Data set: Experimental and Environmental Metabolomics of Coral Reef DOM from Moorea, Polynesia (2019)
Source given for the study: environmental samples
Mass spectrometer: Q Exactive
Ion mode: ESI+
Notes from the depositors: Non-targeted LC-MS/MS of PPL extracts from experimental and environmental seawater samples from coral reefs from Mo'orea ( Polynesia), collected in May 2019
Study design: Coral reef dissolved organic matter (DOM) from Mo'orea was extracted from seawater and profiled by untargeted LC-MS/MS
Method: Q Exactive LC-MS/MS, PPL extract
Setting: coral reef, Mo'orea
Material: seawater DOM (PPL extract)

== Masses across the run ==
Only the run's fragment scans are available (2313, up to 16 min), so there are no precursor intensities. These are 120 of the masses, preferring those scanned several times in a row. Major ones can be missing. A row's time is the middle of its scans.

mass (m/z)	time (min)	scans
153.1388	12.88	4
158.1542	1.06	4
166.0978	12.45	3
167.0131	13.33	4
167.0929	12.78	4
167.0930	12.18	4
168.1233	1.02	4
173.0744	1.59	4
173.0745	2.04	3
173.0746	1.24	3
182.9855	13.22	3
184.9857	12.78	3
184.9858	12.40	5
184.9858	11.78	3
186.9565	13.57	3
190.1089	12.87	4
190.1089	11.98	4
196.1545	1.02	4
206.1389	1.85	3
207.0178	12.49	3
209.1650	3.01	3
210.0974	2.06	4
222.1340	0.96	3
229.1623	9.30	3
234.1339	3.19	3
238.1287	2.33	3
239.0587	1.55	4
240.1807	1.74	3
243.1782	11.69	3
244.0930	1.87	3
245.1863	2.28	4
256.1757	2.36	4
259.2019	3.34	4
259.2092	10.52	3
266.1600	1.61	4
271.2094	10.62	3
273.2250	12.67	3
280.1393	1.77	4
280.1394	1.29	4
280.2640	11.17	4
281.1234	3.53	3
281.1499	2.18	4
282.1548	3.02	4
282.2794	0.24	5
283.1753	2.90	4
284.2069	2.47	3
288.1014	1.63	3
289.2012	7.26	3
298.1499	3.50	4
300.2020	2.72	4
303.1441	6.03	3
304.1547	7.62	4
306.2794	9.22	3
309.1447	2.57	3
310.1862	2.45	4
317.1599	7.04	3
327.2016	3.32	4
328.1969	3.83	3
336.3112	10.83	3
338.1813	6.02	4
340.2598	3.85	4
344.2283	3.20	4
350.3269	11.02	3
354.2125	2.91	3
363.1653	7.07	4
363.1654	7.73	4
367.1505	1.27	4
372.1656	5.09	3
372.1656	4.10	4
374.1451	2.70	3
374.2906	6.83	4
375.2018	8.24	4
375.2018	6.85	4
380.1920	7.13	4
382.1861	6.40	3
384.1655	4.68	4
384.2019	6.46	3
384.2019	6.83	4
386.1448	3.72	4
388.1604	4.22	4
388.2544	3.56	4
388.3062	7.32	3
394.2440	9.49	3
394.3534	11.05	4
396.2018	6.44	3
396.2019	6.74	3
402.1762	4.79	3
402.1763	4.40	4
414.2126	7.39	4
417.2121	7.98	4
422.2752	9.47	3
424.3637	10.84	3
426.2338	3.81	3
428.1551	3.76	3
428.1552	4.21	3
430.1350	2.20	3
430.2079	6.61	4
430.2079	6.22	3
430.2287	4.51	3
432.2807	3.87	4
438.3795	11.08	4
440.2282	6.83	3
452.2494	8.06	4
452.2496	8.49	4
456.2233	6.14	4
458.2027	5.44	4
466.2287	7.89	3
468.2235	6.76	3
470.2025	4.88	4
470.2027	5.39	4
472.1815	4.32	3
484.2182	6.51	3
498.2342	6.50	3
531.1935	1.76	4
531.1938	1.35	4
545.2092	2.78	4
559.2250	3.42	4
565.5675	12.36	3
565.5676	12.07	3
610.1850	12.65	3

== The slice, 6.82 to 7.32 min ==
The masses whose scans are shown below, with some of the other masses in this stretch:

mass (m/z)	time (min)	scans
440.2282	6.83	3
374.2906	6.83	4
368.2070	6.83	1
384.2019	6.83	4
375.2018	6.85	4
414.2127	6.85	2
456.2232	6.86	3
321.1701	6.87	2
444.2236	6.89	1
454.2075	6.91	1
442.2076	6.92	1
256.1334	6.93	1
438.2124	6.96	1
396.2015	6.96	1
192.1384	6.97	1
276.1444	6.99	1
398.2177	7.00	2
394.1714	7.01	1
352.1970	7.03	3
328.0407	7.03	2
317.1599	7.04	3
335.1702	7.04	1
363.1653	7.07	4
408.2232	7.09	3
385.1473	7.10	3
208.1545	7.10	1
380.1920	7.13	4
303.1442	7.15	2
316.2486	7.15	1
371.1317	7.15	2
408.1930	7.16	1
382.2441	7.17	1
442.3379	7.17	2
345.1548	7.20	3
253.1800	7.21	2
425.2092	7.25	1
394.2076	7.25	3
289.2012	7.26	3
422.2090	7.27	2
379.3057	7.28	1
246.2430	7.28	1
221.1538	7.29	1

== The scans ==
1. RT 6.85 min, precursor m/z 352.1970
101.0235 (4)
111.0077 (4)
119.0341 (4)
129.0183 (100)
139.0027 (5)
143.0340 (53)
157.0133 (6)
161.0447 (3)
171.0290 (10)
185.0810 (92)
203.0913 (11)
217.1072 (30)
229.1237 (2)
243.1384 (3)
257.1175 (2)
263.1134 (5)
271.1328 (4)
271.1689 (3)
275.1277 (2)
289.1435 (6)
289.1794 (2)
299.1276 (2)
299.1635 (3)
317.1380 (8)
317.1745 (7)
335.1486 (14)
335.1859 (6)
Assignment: C15H30NO8+; most likely C15H26O8 as [M+NH4]+. No structure assigned. (p = 0.97).
Fragment ions:
129.0183 = C5H5O4+
143.0340 = C6H7O4+
157.0133 = C6H5O5+
171.0290 = C7H7O5+
185.0810 = C9H13O4+
203.0913 = C9H15O5+
217.1072 = C10H17O5+
263.1134 = C11H19O7+

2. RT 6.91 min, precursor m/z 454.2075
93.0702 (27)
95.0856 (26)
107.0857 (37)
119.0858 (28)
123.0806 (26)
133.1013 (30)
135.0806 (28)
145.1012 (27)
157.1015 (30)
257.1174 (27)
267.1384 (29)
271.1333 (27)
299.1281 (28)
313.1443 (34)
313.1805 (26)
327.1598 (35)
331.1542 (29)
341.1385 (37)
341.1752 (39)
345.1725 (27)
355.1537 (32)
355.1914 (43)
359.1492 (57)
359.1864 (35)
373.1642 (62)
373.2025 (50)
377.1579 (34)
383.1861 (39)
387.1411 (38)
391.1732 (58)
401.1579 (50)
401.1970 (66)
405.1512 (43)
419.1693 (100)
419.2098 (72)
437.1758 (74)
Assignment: C22H32NO9+; most likely C22H28O9 as [M+NH4]+. No structure assigned. (p = 0.97).
Fragment ions:
93.0702 = C7H9+
95.0856 = C7H11+
107.0857 = C8H11+
119.0858 = C9H11+
123.0806 = C8H11O+
133.1013 = C10H13+
135.0806 = C9H11O+
145.1012 = C11H13+
157.1015 = C12H13+
257.1174 = C16H17O3+
271.1333 = C17H19O3+
313.1443 = C19H21O4+
313.1805 = C20H25O3+
327.1598 = C20H23O4+
331.1542 = C19H23O5+
341.1385 = C20H21O5+
341.1752 = C21H25O4+
355.1537 = C21H23O5+
359.1492 = C20H23O6+
359.1864 = C21H27O5+
373.1642 = C21H25O6+
419.1693 = C22H27O8+

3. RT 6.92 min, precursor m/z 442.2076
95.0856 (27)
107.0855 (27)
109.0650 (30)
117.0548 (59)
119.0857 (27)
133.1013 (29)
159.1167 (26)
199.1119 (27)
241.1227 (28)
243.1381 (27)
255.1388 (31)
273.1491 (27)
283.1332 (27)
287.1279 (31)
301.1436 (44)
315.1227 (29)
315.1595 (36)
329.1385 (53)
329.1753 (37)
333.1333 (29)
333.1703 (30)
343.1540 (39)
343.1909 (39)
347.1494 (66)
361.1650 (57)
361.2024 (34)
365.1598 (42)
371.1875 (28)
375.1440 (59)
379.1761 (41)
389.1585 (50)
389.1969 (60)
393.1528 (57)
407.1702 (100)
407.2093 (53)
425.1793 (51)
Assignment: C21H32NO9+; most likely C21H28O9 as [M+NH4]+. No structure assigned. (p = 0.98).
Fragment ions:
95.0856 = C7H11+
107.0855 = C8H11+
109.0650 = C7H9O+
117.0548 = C5H9O3+
119.0857 = C9H11+
133.1013 = C10H13+
159.1167 = C12H15+
199.1119 = C14H15O+
241.1227 = C16H17O2+
243.1381 = C16H19O2+
273.1491 = C17H21O3+
283.1332 = C18H19O3+
301.1436 = C18H21O4+
315.1227 = C18H19O5+
315.1595 = C19H23O4+
329.1385 = C19H21O5+
329.1753 = C20H25O4+
333.1333 = C18H21O6+
333.1703 = C19H25O5+
343.1540 = C20H23O5+
347.1494 = C19H23O6+
361.1650 = C20H25O6+
365.1598 = C19H25O7+
375.1440 = C20H23O7+
379.1761 = C20H27O7+
407.1702 = C21H27O8+

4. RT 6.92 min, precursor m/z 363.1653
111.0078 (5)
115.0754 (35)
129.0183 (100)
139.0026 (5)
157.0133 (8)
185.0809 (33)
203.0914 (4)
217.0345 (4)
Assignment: Ion formula C16H27O9+; adduct and structure open. (p = 1.00). Likely class: Carboxylic acids and derivatives.
Fragment ions:
111.0078 = C5H3O3+
115.0754 = C6H11O2+
129.0183 = C5H5O4+
157.0133 = C6H5O5+
185.0809 = C9H13O4+
203.0914 = C9H15O5+
217.0345 = C8H9O7+

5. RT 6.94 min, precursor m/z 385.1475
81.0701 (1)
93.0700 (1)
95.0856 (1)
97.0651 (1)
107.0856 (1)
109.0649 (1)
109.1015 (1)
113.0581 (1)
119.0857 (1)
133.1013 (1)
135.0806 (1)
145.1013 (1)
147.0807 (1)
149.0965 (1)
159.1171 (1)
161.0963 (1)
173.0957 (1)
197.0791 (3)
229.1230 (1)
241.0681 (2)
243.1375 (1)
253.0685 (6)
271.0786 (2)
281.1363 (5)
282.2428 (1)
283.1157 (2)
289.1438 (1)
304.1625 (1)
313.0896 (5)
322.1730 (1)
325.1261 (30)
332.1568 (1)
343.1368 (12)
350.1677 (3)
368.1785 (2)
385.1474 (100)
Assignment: C16H26NaO9+; most likely C16H26O9 as [M+Na]+. No structure assigned. (p = 0.99).
Fragment ions:
95.0856 = C7H11+
107.0856 = C8H11+
109.0649 = C7H9O+
119.0857 = C9H11+
197.0791 = C8H14NaO4+
241.0681 = C9H14NaO6+
253.0685 = C10H14NaO6+
271.0786 = C10H16NaO7+
281.1363 = C13H22NaO5+
283.1157 = C12H20NaO6+
313.0896 = C12H18NaO8+
325.1261 = C14H22NaO7+
343.1368 = C14H24NaO8+
385.1474 = C16H26NaO9+ (precursor)

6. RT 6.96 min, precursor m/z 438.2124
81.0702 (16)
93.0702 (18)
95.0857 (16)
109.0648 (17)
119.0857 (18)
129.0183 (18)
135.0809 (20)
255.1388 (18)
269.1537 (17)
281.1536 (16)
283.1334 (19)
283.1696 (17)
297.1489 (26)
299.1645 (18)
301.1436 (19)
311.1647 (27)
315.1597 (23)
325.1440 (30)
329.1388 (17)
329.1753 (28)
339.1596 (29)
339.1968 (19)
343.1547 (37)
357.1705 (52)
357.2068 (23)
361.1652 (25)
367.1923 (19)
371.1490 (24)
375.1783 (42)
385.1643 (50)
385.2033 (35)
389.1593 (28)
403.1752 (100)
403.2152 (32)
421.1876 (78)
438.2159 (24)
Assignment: C22H32NO8+; most likely C22H28O8 as [M+NH4]+. No structure assigned. (p = 0.97).
Fragment ions:
81.0702 = C6H9+
93.0702 = C7H9+
95.0857 = C7H11+
109.0648 = C7H9O+
119.0857 = C9H11+
129.0183 = C5H5O4+
135.0809 = C9H11O+
255.1388 = C17H19O2+
269.1537 = C18H21O2+
281.1536 = C19H21O2+
283.1696 = C19H23O2+
297.1489 = C19H21O3+
299.1645 = C19H23O3+
301.1436 = C18H21O4+
311.1647 = C20H23O3+
315.1597 = C19H23O4+
325.1440 = C20H21O4+
329.1388 = C19H21O5+
329.1753 = C20H25O4+
339.1596 = C21H23O4+
343.1547 = C20H23O5+
357.1705 = C21H25O5+
361.1652 = C20H25O6+
371.1490 = C21H23O6+
385.1643 = C22H25O6+
389.1593 = C21H25O7+
403.1752 = C22H27O7+
421.1876 = C22H29O8+
438.2159 = C22H32NO8+ (precursor)

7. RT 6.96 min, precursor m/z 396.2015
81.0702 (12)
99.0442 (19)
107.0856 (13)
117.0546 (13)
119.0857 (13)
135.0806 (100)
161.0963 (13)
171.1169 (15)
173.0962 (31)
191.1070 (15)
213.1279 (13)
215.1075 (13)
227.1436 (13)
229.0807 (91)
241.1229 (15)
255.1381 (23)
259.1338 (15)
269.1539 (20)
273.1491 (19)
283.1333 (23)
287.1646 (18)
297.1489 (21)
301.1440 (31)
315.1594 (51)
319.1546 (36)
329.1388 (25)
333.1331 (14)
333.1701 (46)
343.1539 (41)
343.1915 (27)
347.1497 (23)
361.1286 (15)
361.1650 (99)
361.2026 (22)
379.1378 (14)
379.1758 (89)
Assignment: C20H30NO7+; most likely C20H26O7 as [M+NH4]+. No structure assigned. (p = 0.94).
Fragment ions:
81.0702 = C6H9+
99.0442 = C5H7O2+
107.0856 = C8H11+
117.0546 = C5H9O3+
119.0857 = C9H11+
135.0806 = C9H11O+
161.0963 = C11H13O+
171.1169 = C13H15+
173.0962 = C12H13O+
191.1070 = C12H15O2+
213.1279 = C15H17O+
215.1075 = C14H15O2+
227.1436 = C16H19O+
255.1381 = C17H19O2+
259.1338 = C16H19O3+
269.1539 = C18H21O2+
273.1491 = C17H21O3+
283.1333 = C18H19O3+
287.1646 = C18H23O3+
297.1489 = C19H21O3+
301.1440 = C18H21O4+
315.1594 = C19H23O4+
319.1546 = C18H23O5+
329.1388 = C19H21O5+
333.1331 = C18H21O6+
333.1701 = C19H25O5+
343.1539 = C20H23O5+
347.1497 = C19H23O6+
361.1650 = C20H25O6+
379.1758 = C20H27O7+

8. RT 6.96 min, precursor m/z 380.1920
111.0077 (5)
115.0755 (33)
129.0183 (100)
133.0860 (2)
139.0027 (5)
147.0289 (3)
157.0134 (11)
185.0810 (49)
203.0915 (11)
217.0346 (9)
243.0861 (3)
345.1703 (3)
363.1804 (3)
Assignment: Comes out with scan 5, and together they fit one molecule, C16H26O9, as [M+Na]+ there and [M+NH4]+ here. So this ion is probably C16H30NO9+.
Fragment ions:
111.0077 = C5H3O3+
115.0755 = C6H11O2+
129.0183 = C5H5O4+
157.0134 = C6H5O5+
185.0810 = C9H13O4+
203.0915 = C9H15O5+

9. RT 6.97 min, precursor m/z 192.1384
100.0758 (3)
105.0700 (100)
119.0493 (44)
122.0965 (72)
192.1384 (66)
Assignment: C12H18NO+; most likely C12H17NO as [M+H]+. No structure assigned. (p = 0.99).
Fragment ions:
105.0700 = C8H9+
119.0493 = C8H7O+
122.0965 = C8H12N+
192.1384 = C12H18NO+ (precursor)
Candidates for C12H17NO [M+H]+, with the chance of each:
N-Phenethylisobutyramide, CC(C)C(=O)NCCc1ccccc1, p=17%
C4 0 N-Acyl 2-phenylethylamine, CCCC(=O)NCCc1ccccc1, p=7%
none of these, p=76%

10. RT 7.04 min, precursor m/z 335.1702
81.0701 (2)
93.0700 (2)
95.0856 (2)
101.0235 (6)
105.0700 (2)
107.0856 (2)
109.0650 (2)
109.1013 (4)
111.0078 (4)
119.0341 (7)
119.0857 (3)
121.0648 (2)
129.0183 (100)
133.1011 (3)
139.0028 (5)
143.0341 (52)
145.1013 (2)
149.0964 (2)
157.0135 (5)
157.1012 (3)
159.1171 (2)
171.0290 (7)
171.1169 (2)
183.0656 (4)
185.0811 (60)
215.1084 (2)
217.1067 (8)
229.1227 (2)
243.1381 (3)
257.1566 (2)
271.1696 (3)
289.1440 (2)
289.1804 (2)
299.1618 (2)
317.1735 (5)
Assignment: Appears at about the same time as scan 1, and the two masses fit one molecule, C15H26O8, as [M+NH4]+ there and [M+H]+ here. That would make the ion C15H27O8+.
Fragment ions:
101.0235 = C4H5O3+
111.0078 = C5H3O3+
119.0341 = C4H7O4+
129.0183 = C5H5O4+
143.0341 = C6H7O4+
157.0135 = C6H5O5+
171.0290 = C7H7O5+
185.0811 = C9H13O4+
217.1067 = C10H17O5+

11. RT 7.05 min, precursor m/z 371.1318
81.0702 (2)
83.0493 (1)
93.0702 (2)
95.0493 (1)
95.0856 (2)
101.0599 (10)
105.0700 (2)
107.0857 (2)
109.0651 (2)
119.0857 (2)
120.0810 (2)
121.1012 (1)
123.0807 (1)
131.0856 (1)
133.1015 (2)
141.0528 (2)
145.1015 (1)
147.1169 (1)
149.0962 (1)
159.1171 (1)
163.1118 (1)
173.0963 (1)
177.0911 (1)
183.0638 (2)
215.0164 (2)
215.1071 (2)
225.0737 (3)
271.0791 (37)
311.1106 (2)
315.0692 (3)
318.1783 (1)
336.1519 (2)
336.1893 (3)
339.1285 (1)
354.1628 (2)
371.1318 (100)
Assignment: C15H24NaO9+; most likely C15H24O9 as [M+Na]+. No structure assigned. (p = 0.91).
Fragment ions:
81.0702 = C6H9+
93.0702 = C7H9+
95.0856 = C7H11+
101.0599 = C5H9O2+
105.0700 = C8H9+
107.0857 = C8H11+
109.0651 = C7H9O+
119.0857 = C9H11+
133.1015 = C10H13+
141.0528 = C5H10NaO3+
183.0638 = C7H12NaO4+
215.0164 = C6H8NaO7+
215.1071 = C14H15O2+
225.0737 = C9H14NaO5+
271.0791 = C10H16NaO7+
311.1106 = C13H20NaO7+
315.0692 = C11H16NaO9+
371.1318 = C15H24NaO9+ (precursor)

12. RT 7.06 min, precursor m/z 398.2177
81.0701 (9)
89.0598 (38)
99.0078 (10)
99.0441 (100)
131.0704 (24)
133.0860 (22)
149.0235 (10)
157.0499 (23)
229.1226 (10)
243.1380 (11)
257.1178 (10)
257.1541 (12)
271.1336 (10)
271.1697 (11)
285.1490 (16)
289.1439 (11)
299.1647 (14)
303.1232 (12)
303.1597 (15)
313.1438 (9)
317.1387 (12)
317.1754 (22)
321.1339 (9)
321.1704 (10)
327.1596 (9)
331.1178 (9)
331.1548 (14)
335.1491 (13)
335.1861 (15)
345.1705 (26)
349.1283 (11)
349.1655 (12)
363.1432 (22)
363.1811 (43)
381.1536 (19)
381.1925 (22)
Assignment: C20H32NO7+; most likely C20H28O7 as [M+NH4]+. No structure assigned. (p = 0.99).
Fragment ions:
81.0701 = C6H9+
89.0598 = C4H9O2+
99.0078 = C4H3O3+
99.0441 = C5H7O2+
131.0704 = C6H11O3+
133.0860 = C6H13O3+
149.0235 = C8H5O3+
157.0499 = C7H9O4+
257.1541 = C17H21O2+
271.1336 = C17H19O3+
271.1697 = C18H23O2+
285.1490 = C18H21O3+
289.1439 = C17H21O4+
299.1647 = C19H23O3+
303.1232 = C17H19O5+
303.1597 = C18H23O4+
313.1438 = C19H21O4+
317.1387 = C18H21O5+
317.1754 = C19H25O4+
321.1339 = C17H21O6+
321.1704 = C18H25O5+
327.1596 = C20H23O4+
331.1548 = C19H23O5+
335.1491 = C18H23O6+
335.1861 = C19H27O5+
345.1705 = C20H25O5+
349.1655 = C19H25O6+
363.1811 = C20H27O6+
381.1925 = C20H29O7+

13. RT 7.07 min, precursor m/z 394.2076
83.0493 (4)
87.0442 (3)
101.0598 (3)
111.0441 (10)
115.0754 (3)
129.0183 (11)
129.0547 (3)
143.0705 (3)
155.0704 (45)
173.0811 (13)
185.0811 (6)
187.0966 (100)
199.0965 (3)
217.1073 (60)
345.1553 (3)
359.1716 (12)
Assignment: C17H32NO9+; most likely C17H28O9 as [M+NH4]+. No structure assigned. (p = 1.00).
Fragment ions:
83.0493 = C5H7O+
111.0441 = C6H7O2+
129.0183 = C5H5O4+
155.0704 = C8H11O3+
173.0811 = C8H13O4+
185.0811 = C9H13O4+
187.0966 = C9H15O4+
217.1073 = C10H17O5+
359.1716 = C17H27O8+
Candidates for C17H28O9 [M+NH4]+, with the chance of each:
COC(=O)CCCCC(=O)OCCOCCOC(=O)CCCCC(=O)O (in silico), p=14%
none of these, p=86%

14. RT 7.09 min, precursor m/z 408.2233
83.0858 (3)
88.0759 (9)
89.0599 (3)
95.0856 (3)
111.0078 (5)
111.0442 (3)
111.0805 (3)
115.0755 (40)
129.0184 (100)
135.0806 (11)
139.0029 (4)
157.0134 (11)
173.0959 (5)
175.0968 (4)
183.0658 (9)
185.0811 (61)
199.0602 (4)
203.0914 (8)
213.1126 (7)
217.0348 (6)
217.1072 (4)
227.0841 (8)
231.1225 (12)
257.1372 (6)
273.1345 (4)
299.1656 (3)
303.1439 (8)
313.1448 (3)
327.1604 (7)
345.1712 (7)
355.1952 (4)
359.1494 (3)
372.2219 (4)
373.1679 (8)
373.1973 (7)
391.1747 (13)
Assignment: C18H34NO9+; most likely C18H30O9 as [M+NH4]+. No structure assigned. (p = 0.97).
Fragment ions:
111.0078 = C5H3O3+
115.0755 = C6H11O2+
129.0184 = C5H5O4+
135.0806 = C9H11O+
157.0134 = C6H5O5+
173.0959 = C12H13O+
175.0968 = C8H15O4+
183.0658 = C9H11O4+
185.0811 = C9H13O4+
203.0914 = C9H15O5+
213.1126 = C11H17O4+
217.0348 = C8H9O7+
231.1225 = C11H19O5+
273.1345 = C13H21O6+
303.1439 = C14H23O7+

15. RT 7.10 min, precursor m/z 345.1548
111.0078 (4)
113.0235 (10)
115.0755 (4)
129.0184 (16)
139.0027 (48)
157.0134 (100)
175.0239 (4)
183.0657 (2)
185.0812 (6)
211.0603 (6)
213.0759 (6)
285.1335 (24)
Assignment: Ion formula C16H25O8+; adduct and structure open. (p = 0.99).
Fragment ions:
113.0235 = C5H5O3+
129.0184 = C5H5O4+
157.0134 = C6H5O5+
175.0239 = C6H7O6+
185.0812 = C9H13O4+
211.0603 = C10H11O5+
213.0759 = C10H13O5+
285.1335 = C14H21O6+

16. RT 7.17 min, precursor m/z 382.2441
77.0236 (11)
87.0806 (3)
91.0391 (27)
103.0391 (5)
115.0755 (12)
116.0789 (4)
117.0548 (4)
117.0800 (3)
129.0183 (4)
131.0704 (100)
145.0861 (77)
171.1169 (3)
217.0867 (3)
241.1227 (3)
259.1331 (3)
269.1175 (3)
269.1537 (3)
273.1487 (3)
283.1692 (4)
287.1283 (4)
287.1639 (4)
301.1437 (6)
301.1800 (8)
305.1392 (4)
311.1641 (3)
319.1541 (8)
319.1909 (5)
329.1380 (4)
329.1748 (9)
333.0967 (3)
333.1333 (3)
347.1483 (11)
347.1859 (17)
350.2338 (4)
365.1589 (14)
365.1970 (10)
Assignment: C17H36NO8+; most likely C17H32O8 as [M+NH4]+. No structure assigned. (p = 0.99).
Fragment ions:
77.0236 = C2H5O3+
91.0391 = C3H7O3+
103.0391 = C4H7O3+
115.0755 = C6H11O2+
117.0548 = C5H9O3+
131.0704 = C6H11O3+
145.0861 = C7H13O3+

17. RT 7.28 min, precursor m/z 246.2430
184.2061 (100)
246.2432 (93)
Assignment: C14H32NO2+; most likely C14H31NO2 as [M+H]+. No structure assigned. (p = 0.98).
Fragment ions:
184.2061 = C12H26N+
246.2432 = C14H32NO2+ (precursor)
Candidates for C14H31NO2 [M+H]+, with the chance of each:
2-[2-(decylamino)ethoxy]ethanol, CCCCCCCCCCNCCOCCO, p=34%
none of these, p=66%

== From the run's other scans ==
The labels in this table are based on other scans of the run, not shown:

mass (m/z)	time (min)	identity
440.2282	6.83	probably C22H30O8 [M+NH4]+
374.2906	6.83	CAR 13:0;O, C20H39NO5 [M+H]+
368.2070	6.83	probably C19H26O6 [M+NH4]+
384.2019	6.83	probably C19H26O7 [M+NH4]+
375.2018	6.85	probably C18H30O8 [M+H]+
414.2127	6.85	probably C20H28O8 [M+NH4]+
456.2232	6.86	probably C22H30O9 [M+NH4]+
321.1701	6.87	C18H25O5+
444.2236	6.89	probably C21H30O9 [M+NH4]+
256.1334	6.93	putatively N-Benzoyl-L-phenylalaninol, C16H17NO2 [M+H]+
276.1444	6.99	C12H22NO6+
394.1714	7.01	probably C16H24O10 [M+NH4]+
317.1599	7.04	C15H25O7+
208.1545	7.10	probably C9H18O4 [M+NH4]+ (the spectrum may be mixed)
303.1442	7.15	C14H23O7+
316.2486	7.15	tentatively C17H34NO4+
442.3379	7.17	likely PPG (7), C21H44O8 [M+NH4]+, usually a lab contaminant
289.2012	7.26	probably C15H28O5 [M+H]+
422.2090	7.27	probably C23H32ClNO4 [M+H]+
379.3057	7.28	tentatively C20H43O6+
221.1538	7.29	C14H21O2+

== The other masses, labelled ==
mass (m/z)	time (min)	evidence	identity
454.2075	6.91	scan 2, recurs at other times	probably C22H28O9 [M+NH4]+ (perhaps background, or a peak's tail)
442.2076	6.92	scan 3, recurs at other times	probably C21H28O9 [M+NH4]+ (perhaps background, or a peak's tail)
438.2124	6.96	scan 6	probably C22H28O8 [M+NH4]+
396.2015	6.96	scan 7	probably C20H26O7 [M+NH4]+
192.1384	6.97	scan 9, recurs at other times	probably C12H17NO [M+H]+ (perhaps background, or a peak's tail)
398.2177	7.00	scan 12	probably C20H28O7 [M+NH4]+
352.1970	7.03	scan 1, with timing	probably [M+NH4]+ of the molecule that gives 335.1702 (C15H26O8)
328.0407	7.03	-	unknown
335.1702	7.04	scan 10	probably C15H26O8 [M+H]+
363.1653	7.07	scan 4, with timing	probably [M+H]+ of the molecule that gives 380.1920 (C16H26O9)
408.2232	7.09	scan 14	probably C18H30O9 [M+NH4]+
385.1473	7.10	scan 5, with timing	probably [M+Na]+ of the molecule that gives 380.1920 (C16H26O9)
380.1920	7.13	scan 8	probably C16H26O9 [M+NH4]+
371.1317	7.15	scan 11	probably C15H24O9 [M+Na]+
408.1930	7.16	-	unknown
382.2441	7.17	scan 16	probably C17H32O8 [M+NH4]+
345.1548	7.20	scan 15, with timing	probably [M+H-H2O]+ of the molecule that gives 380.1920 (C16H26O9)
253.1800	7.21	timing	probably [M+H-2H2O]+ of the molecule that gives 289.2012 (C15H28O5)
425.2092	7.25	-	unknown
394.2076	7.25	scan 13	probably C17H28O9 [M+NH4]+
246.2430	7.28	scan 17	probably C14H31NO2 [M+H]+

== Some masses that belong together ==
- At 7.04 min, 2 masses probably come from one molecule, C15H26O8: 335.1702 [M+H]+ and 352.1970 [M+NH4]+.
- At 7.13 min, 4 masses probably come from one molecule, C16H26O9: 380.1920 [M+NH4]+, 363.1653 [M+H]+, 385.1473 [M+Na]+ and 345.1548 [M+H-H2O]+.
- At 7.26 min, 2 masses probably come from one molecule, C15H28O5: 289.2012 [M+H]+ and 253.1800 [M+H-2H2O]+.